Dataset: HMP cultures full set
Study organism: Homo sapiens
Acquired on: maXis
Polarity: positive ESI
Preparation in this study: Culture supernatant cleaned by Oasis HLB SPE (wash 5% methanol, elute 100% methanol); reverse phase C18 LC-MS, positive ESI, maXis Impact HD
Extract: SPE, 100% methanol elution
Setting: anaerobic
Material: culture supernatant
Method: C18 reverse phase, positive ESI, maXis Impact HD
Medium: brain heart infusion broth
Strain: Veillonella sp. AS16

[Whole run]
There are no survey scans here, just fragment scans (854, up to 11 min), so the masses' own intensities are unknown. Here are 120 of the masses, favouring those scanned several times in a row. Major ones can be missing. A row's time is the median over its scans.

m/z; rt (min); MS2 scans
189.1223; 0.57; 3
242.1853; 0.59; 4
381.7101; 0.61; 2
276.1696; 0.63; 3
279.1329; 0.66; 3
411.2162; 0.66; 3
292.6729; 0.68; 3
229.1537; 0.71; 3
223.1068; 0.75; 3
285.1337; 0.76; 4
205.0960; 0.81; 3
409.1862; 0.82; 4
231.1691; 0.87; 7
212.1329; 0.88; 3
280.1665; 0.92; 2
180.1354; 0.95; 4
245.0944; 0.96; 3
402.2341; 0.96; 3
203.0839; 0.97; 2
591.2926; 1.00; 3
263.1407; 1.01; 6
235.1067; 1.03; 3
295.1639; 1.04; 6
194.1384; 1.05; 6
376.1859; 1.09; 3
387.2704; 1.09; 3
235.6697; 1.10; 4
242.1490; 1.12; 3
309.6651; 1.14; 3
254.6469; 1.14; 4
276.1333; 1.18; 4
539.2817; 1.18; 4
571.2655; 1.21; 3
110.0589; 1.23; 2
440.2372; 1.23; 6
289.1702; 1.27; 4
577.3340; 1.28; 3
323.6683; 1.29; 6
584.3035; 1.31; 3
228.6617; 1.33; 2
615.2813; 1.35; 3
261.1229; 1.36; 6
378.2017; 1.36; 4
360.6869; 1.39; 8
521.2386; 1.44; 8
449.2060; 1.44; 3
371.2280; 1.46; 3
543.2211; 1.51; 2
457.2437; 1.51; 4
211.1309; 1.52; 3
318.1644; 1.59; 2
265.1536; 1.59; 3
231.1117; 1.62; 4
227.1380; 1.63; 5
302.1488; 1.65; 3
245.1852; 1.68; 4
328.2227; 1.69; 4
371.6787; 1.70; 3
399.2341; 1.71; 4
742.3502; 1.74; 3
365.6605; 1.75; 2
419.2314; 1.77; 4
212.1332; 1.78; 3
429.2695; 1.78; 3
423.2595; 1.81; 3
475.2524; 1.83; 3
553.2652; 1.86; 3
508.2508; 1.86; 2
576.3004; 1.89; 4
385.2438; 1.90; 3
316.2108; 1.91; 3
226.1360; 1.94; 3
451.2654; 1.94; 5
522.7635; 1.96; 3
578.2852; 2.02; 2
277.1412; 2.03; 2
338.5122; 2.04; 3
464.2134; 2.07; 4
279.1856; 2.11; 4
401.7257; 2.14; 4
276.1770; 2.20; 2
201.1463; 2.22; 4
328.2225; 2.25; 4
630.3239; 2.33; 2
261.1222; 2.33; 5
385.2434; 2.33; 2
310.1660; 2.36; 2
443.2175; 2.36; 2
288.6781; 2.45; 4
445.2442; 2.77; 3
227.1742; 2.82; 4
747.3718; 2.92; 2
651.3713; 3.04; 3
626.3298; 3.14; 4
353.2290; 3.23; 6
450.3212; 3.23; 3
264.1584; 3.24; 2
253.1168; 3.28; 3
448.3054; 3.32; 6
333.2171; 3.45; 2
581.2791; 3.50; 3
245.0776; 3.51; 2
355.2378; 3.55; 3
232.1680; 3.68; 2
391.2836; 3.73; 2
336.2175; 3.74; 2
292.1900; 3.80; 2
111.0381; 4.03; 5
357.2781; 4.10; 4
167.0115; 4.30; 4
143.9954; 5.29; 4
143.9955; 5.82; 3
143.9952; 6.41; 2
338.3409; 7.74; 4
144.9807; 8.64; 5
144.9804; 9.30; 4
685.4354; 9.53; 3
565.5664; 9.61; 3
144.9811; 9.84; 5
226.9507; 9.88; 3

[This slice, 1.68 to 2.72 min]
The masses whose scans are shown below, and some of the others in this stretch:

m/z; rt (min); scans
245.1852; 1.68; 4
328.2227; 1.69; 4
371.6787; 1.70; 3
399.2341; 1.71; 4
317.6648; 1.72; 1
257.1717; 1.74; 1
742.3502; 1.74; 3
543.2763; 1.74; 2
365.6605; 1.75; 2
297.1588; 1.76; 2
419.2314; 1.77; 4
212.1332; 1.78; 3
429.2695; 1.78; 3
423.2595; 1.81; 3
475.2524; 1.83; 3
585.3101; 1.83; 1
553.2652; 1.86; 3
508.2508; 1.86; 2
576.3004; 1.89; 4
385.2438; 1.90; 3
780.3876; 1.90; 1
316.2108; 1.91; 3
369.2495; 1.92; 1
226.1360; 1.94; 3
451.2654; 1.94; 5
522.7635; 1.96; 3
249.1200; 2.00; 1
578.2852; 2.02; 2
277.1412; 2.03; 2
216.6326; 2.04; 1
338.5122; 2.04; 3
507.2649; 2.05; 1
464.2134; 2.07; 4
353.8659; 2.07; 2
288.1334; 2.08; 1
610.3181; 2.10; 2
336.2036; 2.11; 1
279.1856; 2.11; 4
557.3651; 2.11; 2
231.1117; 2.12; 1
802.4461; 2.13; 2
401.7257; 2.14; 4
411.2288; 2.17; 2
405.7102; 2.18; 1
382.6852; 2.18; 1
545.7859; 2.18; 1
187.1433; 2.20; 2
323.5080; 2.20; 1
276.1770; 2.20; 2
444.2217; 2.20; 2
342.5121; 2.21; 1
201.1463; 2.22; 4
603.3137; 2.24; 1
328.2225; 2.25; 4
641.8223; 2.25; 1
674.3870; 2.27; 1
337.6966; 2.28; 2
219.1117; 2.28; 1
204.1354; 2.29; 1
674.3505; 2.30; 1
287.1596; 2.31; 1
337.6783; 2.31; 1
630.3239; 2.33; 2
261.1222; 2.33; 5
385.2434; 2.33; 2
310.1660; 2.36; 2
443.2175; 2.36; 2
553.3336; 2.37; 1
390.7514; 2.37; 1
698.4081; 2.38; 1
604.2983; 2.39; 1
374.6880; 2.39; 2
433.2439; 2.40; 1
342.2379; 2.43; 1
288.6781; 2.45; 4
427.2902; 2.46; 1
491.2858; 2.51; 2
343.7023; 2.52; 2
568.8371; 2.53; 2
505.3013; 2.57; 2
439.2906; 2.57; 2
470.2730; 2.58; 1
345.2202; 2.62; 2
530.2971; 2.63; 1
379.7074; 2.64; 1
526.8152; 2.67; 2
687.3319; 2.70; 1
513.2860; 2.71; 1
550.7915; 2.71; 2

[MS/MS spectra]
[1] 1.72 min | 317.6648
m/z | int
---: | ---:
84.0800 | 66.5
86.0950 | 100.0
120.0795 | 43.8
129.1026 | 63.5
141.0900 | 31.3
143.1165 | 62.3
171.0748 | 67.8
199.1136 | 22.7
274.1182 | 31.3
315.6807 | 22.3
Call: Fragments with one fitting formula: 86.0950 C5H12N+, 84.0800 C5H10N+. Possible markers: 86.0950 (leucine or isoleucine immonium), 84.0800 (lysine or pipecolate immonium).

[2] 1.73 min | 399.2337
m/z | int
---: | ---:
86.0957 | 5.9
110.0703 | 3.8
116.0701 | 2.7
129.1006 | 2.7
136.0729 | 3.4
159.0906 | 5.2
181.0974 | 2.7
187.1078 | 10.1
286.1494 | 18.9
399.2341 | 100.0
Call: Likely formula C17H30N6O5 ([M+H]+, ion C17H31N6O5+). This scan alone may not settle the call.
Fragment ions:
  86.0957 = C5H12N+
  110.0703 = C5H8N3+
  116.0701 = C5H10NO2+
  129.1006 = C6H13N2O+
  159.0906 = C10H11N2+
  187.1078 = C11H13N3+•
  286.1494 = C11H20N5O4+
  399.2341 = precursor

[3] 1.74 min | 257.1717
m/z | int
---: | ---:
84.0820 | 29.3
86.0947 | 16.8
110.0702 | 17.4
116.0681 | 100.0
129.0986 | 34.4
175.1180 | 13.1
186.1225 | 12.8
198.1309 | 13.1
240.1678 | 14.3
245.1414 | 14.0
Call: Fragments with one fitting formula: 86.0947 C5H12N+. Possible markers: 86.0947 (leucine or isoleucine immonium).

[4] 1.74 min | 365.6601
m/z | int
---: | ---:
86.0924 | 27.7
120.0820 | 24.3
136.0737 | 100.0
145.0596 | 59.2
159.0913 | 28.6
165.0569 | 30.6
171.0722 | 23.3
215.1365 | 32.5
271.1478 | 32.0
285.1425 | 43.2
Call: Unassigned.

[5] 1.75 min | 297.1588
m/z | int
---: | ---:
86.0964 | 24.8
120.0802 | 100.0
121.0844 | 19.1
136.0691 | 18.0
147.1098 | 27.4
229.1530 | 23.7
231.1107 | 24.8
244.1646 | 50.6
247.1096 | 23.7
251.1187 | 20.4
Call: Tentative composition C18H21N2O2+. This scan alone may not settle the call.

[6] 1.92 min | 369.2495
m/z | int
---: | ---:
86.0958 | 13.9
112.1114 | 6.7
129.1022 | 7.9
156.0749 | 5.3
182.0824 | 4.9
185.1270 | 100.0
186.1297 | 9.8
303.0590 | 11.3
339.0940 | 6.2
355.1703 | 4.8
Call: Tentative composition C18H33N4O4+.
Fragment ions:
  86.0958 = C5H12N+
  112.1114 = C7H14N+
  129.1022 = C6H13N2O+
  156.0749 = C6H10N3O2+
  185.1270 = C9H17N2O2+

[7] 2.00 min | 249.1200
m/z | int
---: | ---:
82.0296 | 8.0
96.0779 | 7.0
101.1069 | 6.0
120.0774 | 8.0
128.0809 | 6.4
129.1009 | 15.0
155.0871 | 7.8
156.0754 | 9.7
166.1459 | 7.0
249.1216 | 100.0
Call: Fragments with one fitting formula: 101.1069 C5H13N2+.

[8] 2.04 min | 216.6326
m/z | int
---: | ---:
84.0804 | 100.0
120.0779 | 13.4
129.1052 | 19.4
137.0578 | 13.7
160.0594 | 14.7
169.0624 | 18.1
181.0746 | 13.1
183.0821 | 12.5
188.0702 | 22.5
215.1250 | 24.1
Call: Unassigned.

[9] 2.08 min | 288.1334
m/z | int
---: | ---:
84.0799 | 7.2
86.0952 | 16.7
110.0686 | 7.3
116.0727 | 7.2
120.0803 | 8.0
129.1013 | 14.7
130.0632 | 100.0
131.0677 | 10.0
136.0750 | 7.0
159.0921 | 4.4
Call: Tentative composition C15H18N3O3+. This scan alone may not settle the call.
Fragment ions:
  84.0799 = C5H10N+
  86.0952 = C5H12N+
  129.1013 = C6H13N2O+
  130.0632 = C9H8N+
  136.0750 = C8H10NO+

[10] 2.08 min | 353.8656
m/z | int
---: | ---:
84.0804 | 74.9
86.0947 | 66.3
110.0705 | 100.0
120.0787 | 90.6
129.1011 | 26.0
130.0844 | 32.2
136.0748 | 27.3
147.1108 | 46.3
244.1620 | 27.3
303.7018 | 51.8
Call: Fragments with one fitting formula: 147.1108 C6H15N2O2+, 86.0947 C5H12N+, 84.0804 C5H10N+. Possible markers: 86.0947 (leucine or isoleucine immonium), 84.0804 (lysine or pipecolate immonium).

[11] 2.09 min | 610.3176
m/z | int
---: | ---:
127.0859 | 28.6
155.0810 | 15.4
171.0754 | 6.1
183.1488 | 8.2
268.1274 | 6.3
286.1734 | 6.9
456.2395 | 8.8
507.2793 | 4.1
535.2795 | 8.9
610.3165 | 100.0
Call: Tentative composition C27H44N7O9+. This scan alone may not settle the call.
Fragment ions:
  127.0859 = C6H11N2O+
  155.0810 = C7H11N2O2+
  171.0754 = C7H11N2O3+
  183.1488 = C10H19N2O+
  507.2793 = C25H39N4O7+
  535.2795 = C25H39N6O7+ (loss of C2H5NO2)
  610.3165 = precursor

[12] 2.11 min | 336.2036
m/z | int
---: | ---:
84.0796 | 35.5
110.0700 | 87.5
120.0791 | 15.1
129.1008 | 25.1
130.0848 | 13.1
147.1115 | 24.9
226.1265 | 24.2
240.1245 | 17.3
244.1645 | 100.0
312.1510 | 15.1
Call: Fragments with one fitting formula: 84.0796 C5H10N+. Possible markers: 84.0796 (lysine or pipecolate immonium).

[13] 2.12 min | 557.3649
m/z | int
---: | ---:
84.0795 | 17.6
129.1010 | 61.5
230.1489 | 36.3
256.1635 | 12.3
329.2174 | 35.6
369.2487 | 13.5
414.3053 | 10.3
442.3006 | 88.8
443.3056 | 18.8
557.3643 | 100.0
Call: Tentatively CCC(C)C(NC(=O)C(NC(=O)C(CCCCN)NC(=O)C(N)C(C)O)C(C)C)C(=O)N1CCCC1C(=O)O or a related isomer (C26H48N6O7, [M+H]+).
Structure candidates for C26H48N6O7 [M+H]+, most likely first:
  0.16 CCC(C)C(NC(=O)C(NC(=O)C(CCCCN)NC(=O)C(N)C(C)O)C(C)C)C(=O)N1CCCC1C(=O)O
  0.84 other
Fragment ions:
  84.0795 = C5H10N+
  129.1010 = C6H13N2O+
  230.1489 = C10H20N3O3+
  256.1635 = C12H22N3O3+
  442.3006 = C21H40N5O5+
  557.3643 = precursor

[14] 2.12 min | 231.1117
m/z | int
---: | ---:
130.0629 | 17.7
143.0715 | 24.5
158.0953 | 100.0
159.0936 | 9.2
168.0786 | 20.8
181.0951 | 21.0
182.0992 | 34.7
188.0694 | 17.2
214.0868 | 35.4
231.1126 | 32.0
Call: Likely Tetrahydroharman-3-carboxylic acid, CC1NC(C(=O)O)Cc2c1[nH]c1ccccc21 (C13H14N2O2, [M+H]+). Class: Harmala alkaloids.
Structure candidates for C13H14N2O2 [M+H]+, most likely first:
  0.83 Tetrahydroharman-3-carboxylic acid, CC1NC(C(=O)O)Cc2c1[nH]c1ccccc21
  0.17 other
Fragment ions:
  130.0629 = C9H8N+ indolylmethyl (quinolinium)
  143.0715 = C10H9N+•
  158.0953 = C11H12N+ (loss of C2H3NO2)
  168.0786 = C12H10N+ (loss of CH5NO2)
  181.0951 = C9H13N2O2+ (loss of C4H2)
  188.0694 = C11H10NO2+ (loss of C2H5N)
  231.1126 = precursor

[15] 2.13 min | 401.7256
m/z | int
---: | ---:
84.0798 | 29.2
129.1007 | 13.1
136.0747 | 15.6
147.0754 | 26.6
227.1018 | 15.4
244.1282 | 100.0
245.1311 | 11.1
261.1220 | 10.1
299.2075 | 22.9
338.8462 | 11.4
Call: Fragments with one fitting formula: 84.0798 C5H10N+. Possible markers: 84.0798 (lysine or pipecolate immonium).

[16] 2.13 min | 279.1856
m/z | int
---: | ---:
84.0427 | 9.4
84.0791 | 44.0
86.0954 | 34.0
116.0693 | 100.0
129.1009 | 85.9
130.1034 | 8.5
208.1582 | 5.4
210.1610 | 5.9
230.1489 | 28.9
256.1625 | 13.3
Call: Tentative composition C19H23N2+. This scan alone may not settle the call. Some main peaks are unassigned, so the spectrum may be mixed.

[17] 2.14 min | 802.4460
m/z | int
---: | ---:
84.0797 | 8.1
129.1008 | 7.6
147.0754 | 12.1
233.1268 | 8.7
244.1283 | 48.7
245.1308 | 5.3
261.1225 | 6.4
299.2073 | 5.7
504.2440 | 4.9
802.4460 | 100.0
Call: Fragments with one fitting formula: 84.0797 C5H10N+. Possible markers: 84.0797 (lysine or pipecolate immonium).

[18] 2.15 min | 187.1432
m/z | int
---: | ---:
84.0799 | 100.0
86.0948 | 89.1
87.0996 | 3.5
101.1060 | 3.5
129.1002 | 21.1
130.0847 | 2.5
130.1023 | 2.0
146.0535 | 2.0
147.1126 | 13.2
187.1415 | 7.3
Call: Likely formula C9H18N2O2 ([M+H]+, ion C9H19N2O2+). Class: Carboxylic acids and derivatives.
Fragment ions:
  84.0799 = C5H10N+
  86.0948 = C5H12N+
  129.1002 = C6H13N2O+ (loss of C3H6O)
  147.1126 = C6H15N2O2+ (loss of C3H4)
  187.1415 = precursor

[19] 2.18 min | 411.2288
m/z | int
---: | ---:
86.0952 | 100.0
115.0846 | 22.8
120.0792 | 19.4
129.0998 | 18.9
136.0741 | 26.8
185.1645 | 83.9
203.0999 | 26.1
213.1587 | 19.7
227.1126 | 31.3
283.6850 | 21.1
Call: Fragments with one fitting formula: 115.0846 C5H11N2O+, 86.0952 C5H12N+. Possible markers: 86.0952 (leucine or isoleucine immonium). Ranked ion formulas (unconfirmed): C24H31N2O4+, score 0.13.

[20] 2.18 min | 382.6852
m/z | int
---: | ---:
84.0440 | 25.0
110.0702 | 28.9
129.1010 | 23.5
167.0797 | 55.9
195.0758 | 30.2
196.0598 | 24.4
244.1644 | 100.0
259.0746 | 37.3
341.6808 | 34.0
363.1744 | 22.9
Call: Fragments with one fitting formula: 84.0440 C4H6NO+. Possible markers: 84.0440 (glutamate or glutamine fragment).

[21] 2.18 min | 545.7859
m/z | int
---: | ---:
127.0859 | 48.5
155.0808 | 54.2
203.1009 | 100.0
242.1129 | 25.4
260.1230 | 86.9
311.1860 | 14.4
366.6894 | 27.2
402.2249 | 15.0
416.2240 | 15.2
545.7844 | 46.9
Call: No confident match or formula.

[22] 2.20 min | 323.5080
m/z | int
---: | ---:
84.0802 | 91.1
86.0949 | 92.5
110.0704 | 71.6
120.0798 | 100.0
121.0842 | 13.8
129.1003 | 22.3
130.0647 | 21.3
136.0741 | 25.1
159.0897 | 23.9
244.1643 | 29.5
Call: Fragments with one fitting formula: 86.0949 C5H12N+, 84.0802 C5H10N+. Possible markers: 86.0949 (leucine or isoleucine immonium), 84.0802 (lysine or pipecolate immonium).

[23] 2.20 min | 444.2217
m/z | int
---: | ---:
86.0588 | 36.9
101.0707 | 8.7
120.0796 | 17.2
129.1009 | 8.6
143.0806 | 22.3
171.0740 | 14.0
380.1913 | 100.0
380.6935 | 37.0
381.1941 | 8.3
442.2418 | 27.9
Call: Fragments with one fitting formula: 101.0707 C4H9N2O+, 86.0588 C4H8NO+.

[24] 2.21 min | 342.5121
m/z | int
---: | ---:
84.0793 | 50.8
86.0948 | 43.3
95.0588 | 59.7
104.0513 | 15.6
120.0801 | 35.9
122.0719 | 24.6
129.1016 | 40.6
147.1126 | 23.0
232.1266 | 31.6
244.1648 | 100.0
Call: Fragments with one fitting formula: 86.0948 C5H12N+, 84.0793 C5H10N+. Possible markers: 86.0948 (leucine or isoleucine immonium), 84.0793 (lysine or pipecolate immonium).

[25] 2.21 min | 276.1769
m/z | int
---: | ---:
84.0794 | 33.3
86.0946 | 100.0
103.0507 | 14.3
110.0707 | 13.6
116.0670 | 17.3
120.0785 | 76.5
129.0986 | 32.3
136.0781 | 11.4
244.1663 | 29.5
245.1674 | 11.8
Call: Fragments with one fitting formula: 86.0946 C5H12N+, 84.0794 C5H10N+. Possible markers: 86.0946 (leucine or isoleucine immonium), 84.0794 (lysine or pipecolate immonium). Ranked ion formulas (unconfirmed): C17H26NS+, score 0.19.

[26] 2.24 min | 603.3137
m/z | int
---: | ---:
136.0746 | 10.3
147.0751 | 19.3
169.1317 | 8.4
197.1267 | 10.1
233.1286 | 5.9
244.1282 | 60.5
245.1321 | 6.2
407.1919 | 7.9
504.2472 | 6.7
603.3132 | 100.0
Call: Likely CC(C)C(N)C(=O)N1CCCC1C(=O)NC(Cc1ccc(O)cc1)C(=O)N1CCCC1C(=O)NC(CCC(N)=O)C(=O)O or a close isomer (C29H42N6O8, [M+H]+). Class: Polypeptides.
Fragment ions:
  136.0746 = C8H10NO+
  147.0751 = C5H11N2O3+
  169.1317 = C9H17N2O+
  197.1267 = C10H17N2O2+
  233.1286 = C18H17+
  504.2472 = C27H32N6O4+•
  603.3132 = precursor

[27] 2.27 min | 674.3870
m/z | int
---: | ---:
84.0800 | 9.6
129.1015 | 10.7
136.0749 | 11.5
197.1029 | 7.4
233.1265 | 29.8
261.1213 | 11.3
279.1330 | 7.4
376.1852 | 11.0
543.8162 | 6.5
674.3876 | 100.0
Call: Fragments with one fitting formula: 84.0800 C5H10N+. Possible markers: 84.0800 (lysine or pipecolate immonium).

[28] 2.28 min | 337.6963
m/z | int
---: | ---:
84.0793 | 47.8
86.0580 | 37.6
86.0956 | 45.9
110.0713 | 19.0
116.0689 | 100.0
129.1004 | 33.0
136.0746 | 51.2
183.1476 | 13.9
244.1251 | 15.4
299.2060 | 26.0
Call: Fragments with one fitting formula: 116.0689 C5H10NO2+, 86.0956 C5H12N+, 84.0793 C5H10N+. Possible markers: 86.0956 (leucine or isoleucine immonium), 84.0793 (lysine or pipecolate immonium).

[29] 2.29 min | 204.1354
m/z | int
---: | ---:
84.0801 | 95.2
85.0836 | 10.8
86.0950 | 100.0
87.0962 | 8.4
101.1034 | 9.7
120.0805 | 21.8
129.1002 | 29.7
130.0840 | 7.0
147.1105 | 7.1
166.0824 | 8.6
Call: Tentative composition C8H18N3O3+. The call may need more than this one scan.
Structure candidates for C8H17N3O3 [M+H]+, most likely first:
  0.27 GK dipeptide, NCCCCC(NC(=O)CN)C(=O)O
  0.03 lysylglycine, NCCCCC(N)C(=O)NCC(=O)O
  0.70 other
Fragment ions:
  84.0801 = C5H10N+
  86.0950 = C5H12N+
  129.1002 = C6H13N2O+ (loss of C2H5NO2)
  130.0840 = C6H12NO2+ (loss of C2H6N2O)
  147.1105 = C6H15N2O2+ (loss of C2H3NO)

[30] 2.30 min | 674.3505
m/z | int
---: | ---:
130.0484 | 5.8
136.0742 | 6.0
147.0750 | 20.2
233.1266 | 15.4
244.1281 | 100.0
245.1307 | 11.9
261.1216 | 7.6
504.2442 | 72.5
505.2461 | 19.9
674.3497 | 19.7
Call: Tentatively CC(N)C(=O)NC(C(=O)N1CCCC1C(=O)NC(Cc1ccc(O)cc1)C(=O)N1CCCC1C(=O)NC(CCC(N)=O)C(=O)O)C(C)C or a related isomer (C32H47N7O9, [M+H]+).
Fragment ions:
  130.0484 = C5H8NO3+
  136.0742 = C8H10NO+
  147.0750 = C5H11N2O3+
  233.1266 = C13H17N2O2+
  261.1216 = C14H17N2O3+
  674.3497 = precursor

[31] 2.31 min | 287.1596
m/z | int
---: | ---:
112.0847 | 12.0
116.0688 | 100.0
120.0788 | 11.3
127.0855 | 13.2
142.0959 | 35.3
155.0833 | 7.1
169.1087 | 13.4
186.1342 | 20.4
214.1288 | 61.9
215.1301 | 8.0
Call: Tentative composition C13H23N2O5+. The call may need more than this one scan.
Fragment ions:
  116.0688 = C5H10NO2+
  127.0855 = C6H11N2O+
  155.0833 = C12H11+

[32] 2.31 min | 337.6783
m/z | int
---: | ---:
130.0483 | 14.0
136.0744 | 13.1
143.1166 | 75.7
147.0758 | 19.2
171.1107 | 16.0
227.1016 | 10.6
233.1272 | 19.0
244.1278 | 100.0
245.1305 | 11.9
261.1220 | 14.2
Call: Fragments with one fitting formula: 130.0483 C5H8NO3+.

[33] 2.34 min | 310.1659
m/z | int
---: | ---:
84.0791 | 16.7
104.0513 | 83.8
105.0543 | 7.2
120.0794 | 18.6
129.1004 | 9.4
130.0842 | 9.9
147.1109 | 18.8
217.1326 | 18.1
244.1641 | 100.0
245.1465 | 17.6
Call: Fragments with one fitting formula: 84.0791 C5H10N+. Possible markers: 84.0791 (lysine or pipecolate immonium).

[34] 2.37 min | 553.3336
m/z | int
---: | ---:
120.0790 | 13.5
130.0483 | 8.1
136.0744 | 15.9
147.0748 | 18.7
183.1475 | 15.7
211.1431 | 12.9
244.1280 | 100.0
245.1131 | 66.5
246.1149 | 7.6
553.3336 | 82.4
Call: Tentatively CC(C)CC(N)C(=O)N1CCCC1C(=O)NC(C(=O)N1CCCC1C(=O)NC(CCC(N)=O)C(=O)O)C(C)C or a related isomer (C26H44N6O7, [M+H]+).
Fragment ions:
  130.0483 = C5H8NO3+
  136.0744 = C8H10NO+
  147.0748 = C5H11N2O3+
  183.1475 = C10H19N2O+
  211.1431 = C11H19N2O2+
  244.1280 = C10H18N3O4+
  553.3336 = precursor

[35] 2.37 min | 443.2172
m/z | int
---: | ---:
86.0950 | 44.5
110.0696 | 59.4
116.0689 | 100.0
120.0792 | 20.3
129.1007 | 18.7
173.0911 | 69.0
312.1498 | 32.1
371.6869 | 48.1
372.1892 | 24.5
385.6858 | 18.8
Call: Fragments with one fitting formula: 116.0689 C5H10NO2+, 86.0950 C5H12N+. Possible markers: 86.0950 (leucine or isoleucine immonium).

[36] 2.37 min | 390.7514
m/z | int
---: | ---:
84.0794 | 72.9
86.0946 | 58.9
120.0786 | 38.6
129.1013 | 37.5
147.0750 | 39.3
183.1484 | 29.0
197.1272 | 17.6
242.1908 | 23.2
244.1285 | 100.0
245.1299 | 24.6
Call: Fragments with one fitting formula: 86.0946 C5H12N+, 84.0794 C5H10N+. Possible markers: 86.0946 (leucine or isoleucine immonium), 84.0794 (lysine or pipecolate immonium).

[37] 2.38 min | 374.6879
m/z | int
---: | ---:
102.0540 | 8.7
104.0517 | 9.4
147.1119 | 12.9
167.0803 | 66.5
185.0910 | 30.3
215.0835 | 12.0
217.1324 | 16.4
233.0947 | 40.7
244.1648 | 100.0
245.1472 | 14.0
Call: Fragments with one fitting formula: 102.0540 C4H8NO2+.

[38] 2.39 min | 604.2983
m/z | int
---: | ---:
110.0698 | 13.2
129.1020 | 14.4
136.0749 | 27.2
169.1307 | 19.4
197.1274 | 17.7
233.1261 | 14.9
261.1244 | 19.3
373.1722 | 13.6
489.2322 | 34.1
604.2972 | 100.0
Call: Tentatively beta-casochemotide-1, CC(C)C(NC(=O)C1CCCN1C(=O)C(N)Cc1ccc(O)cc1)C(=O)NC(CCC(=O)O)C(=O)N1CCCC1C(=O)O or a related isomer (C29H41N5O9, [M+H]+). Class: Polypeptides.
Fragment ions:
  110.0698 = C5H8N3+
  129.1020 = C6H13N2O+
  136.0749 = C8H10NO+
  197.1274 = C10H17N2O2+
  233.1261 = C13H17N2O2+
  261.1244 = C19H17O+
  373.1722 = C20H25N2O5+
  489.2322 = C24H33N4O7+
  604.2972 = precursor

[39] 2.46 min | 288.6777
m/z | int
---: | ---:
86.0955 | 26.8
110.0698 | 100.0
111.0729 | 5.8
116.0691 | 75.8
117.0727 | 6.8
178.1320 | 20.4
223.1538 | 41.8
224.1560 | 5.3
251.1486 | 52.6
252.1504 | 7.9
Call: Fragments with one fitting formula: 86.0955 C5H12N+. Possible markers: 86.0955 (leucine or isoleucine immonium).

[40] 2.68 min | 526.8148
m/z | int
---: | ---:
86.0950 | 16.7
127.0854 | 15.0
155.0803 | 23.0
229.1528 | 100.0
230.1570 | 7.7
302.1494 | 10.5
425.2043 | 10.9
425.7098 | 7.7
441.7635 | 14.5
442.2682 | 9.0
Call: Fragments with one fitting formula: 86.0950 C5H12N+. Possible markers: 86.0950 (leucine or isoleucine immonium).

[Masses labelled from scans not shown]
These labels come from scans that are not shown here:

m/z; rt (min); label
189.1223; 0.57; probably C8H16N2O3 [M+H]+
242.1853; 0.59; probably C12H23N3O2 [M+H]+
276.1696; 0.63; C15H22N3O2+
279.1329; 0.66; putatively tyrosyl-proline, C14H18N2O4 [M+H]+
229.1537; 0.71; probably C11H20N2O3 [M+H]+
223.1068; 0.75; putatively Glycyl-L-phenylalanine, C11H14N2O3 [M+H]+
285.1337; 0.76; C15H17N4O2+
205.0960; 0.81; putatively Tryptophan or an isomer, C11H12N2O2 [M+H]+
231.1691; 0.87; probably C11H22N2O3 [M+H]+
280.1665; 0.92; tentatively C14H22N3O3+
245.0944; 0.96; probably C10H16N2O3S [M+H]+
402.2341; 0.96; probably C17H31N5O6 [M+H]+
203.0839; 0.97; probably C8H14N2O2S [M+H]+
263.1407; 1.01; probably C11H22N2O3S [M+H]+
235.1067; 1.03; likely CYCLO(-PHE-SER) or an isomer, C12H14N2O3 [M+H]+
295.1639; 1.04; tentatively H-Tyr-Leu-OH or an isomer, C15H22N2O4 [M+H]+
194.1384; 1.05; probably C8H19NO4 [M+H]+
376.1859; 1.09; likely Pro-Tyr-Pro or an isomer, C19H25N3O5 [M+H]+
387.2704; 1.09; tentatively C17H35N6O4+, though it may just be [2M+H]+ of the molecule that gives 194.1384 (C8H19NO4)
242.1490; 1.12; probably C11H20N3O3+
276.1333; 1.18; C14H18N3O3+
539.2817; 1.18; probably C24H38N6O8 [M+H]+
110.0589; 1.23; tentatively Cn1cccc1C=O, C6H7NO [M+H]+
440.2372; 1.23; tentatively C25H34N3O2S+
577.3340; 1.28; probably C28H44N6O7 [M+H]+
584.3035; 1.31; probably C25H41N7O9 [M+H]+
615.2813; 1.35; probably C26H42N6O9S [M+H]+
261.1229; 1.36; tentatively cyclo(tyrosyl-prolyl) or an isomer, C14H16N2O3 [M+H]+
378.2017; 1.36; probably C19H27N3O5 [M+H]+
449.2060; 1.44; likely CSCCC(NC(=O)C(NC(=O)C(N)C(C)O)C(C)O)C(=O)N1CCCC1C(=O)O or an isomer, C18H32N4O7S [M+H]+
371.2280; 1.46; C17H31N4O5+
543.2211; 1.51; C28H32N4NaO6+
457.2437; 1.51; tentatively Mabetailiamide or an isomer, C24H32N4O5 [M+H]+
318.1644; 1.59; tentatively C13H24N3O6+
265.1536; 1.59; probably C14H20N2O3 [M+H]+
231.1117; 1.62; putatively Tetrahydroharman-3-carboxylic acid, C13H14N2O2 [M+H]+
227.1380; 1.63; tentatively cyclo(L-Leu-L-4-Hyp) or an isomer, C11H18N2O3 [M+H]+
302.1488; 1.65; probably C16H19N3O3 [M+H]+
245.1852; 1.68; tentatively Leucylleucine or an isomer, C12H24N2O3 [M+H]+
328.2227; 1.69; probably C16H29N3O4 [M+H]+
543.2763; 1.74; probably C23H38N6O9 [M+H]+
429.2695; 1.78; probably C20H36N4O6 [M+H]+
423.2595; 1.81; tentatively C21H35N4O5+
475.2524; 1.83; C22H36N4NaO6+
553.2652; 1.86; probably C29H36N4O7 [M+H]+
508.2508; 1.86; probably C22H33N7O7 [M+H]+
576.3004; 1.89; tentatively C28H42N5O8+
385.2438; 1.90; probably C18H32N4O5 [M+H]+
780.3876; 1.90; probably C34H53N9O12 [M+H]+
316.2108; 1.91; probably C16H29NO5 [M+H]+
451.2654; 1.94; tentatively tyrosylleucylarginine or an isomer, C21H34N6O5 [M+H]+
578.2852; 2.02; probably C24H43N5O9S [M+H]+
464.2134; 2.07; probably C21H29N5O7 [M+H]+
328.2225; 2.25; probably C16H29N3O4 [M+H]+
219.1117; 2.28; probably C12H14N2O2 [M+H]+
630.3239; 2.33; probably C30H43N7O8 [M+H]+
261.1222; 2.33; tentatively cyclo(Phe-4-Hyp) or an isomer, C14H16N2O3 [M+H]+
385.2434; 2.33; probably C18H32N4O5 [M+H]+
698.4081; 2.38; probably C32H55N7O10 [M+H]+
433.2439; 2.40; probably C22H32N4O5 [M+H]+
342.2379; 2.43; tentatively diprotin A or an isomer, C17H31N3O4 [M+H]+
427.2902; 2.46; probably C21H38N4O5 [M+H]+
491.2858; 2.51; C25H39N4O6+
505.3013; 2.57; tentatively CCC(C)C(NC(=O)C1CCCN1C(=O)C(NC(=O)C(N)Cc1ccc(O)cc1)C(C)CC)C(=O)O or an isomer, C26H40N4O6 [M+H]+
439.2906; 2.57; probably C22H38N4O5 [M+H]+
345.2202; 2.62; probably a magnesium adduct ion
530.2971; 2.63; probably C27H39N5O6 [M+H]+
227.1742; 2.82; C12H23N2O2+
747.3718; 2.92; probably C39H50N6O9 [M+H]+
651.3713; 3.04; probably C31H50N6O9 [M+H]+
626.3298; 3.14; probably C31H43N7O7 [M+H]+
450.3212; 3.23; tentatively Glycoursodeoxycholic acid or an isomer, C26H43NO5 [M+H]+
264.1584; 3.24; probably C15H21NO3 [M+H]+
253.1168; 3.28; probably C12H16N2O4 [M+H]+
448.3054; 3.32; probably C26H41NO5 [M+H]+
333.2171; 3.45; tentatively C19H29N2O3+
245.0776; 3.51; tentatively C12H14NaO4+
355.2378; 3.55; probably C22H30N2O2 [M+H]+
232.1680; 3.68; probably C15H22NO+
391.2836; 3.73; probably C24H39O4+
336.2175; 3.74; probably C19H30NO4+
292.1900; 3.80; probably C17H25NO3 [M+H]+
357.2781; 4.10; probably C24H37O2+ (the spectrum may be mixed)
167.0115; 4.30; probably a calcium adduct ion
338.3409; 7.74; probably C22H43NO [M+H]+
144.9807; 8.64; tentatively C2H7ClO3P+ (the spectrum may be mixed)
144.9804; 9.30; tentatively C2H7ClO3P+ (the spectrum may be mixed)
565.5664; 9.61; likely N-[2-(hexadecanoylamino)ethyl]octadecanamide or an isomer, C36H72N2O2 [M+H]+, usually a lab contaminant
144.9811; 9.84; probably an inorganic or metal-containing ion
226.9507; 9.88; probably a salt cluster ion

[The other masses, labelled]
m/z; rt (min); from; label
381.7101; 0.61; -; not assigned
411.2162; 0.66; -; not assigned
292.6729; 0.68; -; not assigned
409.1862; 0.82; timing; probably [2M+H]+ of the molecule that gives 205.0960 (putatively Tryptophan or an isomer)
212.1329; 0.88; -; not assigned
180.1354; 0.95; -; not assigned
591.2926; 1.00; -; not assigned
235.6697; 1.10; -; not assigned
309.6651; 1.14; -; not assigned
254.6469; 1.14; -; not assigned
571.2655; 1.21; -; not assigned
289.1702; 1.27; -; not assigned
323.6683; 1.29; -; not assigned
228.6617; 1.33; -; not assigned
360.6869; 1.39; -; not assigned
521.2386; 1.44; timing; probably [2M+H]+ of the molecule that gives 261.1229 (tentatively cyclo(tyrosyl-prolyl) or an isomer)
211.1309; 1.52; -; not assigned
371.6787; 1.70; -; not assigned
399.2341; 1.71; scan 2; probably C17H30N6O5 [M+H]+
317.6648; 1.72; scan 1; not assigned
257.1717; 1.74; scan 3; not assigned
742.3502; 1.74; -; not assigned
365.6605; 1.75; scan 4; not assigned
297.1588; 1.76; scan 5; tentatively C18H21N2O2+
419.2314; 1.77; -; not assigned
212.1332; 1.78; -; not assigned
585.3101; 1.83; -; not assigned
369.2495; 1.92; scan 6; tentatively C18H33N4O4+
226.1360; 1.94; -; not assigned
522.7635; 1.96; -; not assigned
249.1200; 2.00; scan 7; not assigned
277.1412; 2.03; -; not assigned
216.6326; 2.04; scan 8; not assigned
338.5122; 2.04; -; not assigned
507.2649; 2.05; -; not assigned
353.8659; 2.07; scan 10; not assigned
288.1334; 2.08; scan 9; tentatively C15H18N3O3+
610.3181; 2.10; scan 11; tentatively C27H44N7O9+
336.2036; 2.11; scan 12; not assigned
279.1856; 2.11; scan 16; tentatively C19H23N2+ (the spectrum may be mixed)
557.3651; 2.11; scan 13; tentatively CCC(C)C(NC(=O)C(NC(=O)C(CCCCN)NC(=O)C(N)C(C)O)C(C)C)C(=O)N1CCCC1C(=O)O or an isomer, C26H48N6O7 [M+H]+
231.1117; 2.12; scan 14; likely Tetrahydroharman-3-carboxylic acid, C13H14N2O2 [M+H]+
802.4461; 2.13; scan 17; not assigned
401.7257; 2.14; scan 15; not assigned
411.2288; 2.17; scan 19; not assigned
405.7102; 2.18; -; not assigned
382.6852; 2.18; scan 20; not assigned
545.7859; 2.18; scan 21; not assigned
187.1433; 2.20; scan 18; probably C9H18N2O2 [M+H]+
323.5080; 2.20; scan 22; not assigned
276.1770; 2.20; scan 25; not assigned
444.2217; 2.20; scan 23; not assigned
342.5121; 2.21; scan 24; not assigned
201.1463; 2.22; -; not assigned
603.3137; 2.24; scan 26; likely CC(C)C(N)C(=O)N1CCCC1C(=O)NC(Cc1ccc(O)cc1)C(=O)N1CCCC1C(=O)NC(CCC(N)=O)C(=O)O or an isomer, C29H42N6O8 [M+H]+
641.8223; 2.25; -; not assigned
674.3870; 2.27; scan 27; not assigned
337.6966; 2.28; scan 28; not assigned
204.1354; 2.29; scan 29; tentatively C8H18N3O3+
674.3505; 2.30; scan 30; tentatively CC(N)C(=O)NC(C(=O)N1CCCC1C(=O)NC(Cc1ccc(O)cc1)C(=O)N1CCCC1C(=O)NC(CCC(N)=O)C(=O)O)C(C)C or an isomer, C32H47N7O9 [M+H]+
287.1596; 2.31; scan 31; tentatively C13H23N2O5+
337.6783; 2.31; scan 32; not assigned
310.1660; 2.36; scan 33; not assigned
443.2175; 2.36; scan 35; not assigned
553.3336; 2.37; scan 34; tentatively CC(C)CC(N)C(=O)N1CCCC1C(=O)NC(C(=O)N1CCCC1C(=O)NC(CCC(N)=O)C(=O)O)C(C)C or an isomer, C26H44N6O7 [M+H]+
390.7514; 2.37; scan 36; not assigned
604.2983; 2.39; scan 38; tentatively beta-casochemotide-1 or an isomer, C29H41N5O9 [M+H]+
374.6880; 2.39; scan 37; not assigned
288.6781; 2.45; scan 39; not assigned
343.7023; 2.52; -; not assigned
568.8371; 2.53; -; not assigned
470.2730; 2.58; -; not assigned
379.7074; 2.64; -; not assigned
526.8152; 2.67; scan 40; not assigned
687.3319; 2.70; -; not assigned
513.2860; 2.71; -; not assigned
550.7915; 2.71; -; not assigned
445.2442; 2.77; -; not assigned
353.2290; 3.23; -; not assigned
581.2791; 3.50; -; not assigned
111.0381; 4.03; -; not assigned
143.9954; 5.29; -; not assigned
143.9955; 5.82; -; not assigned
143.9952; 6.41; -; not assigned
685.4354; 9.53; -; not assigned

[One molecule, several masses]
- At 0.81 min, 2 masses probably come from one molecule, putatively Tryptophan or an isomer (C11H12N2O2): 205.0960 [M+H]+ and 409.1862 [2M+H]+.
- At 1.36 min, 2 masses probably come from one molecule, tentatively cyclo(tyrosyl-prolyl) or an isomer (C14H16N2O3): 261.1229 [M+H]+ and 521.2386 [2M+H]+.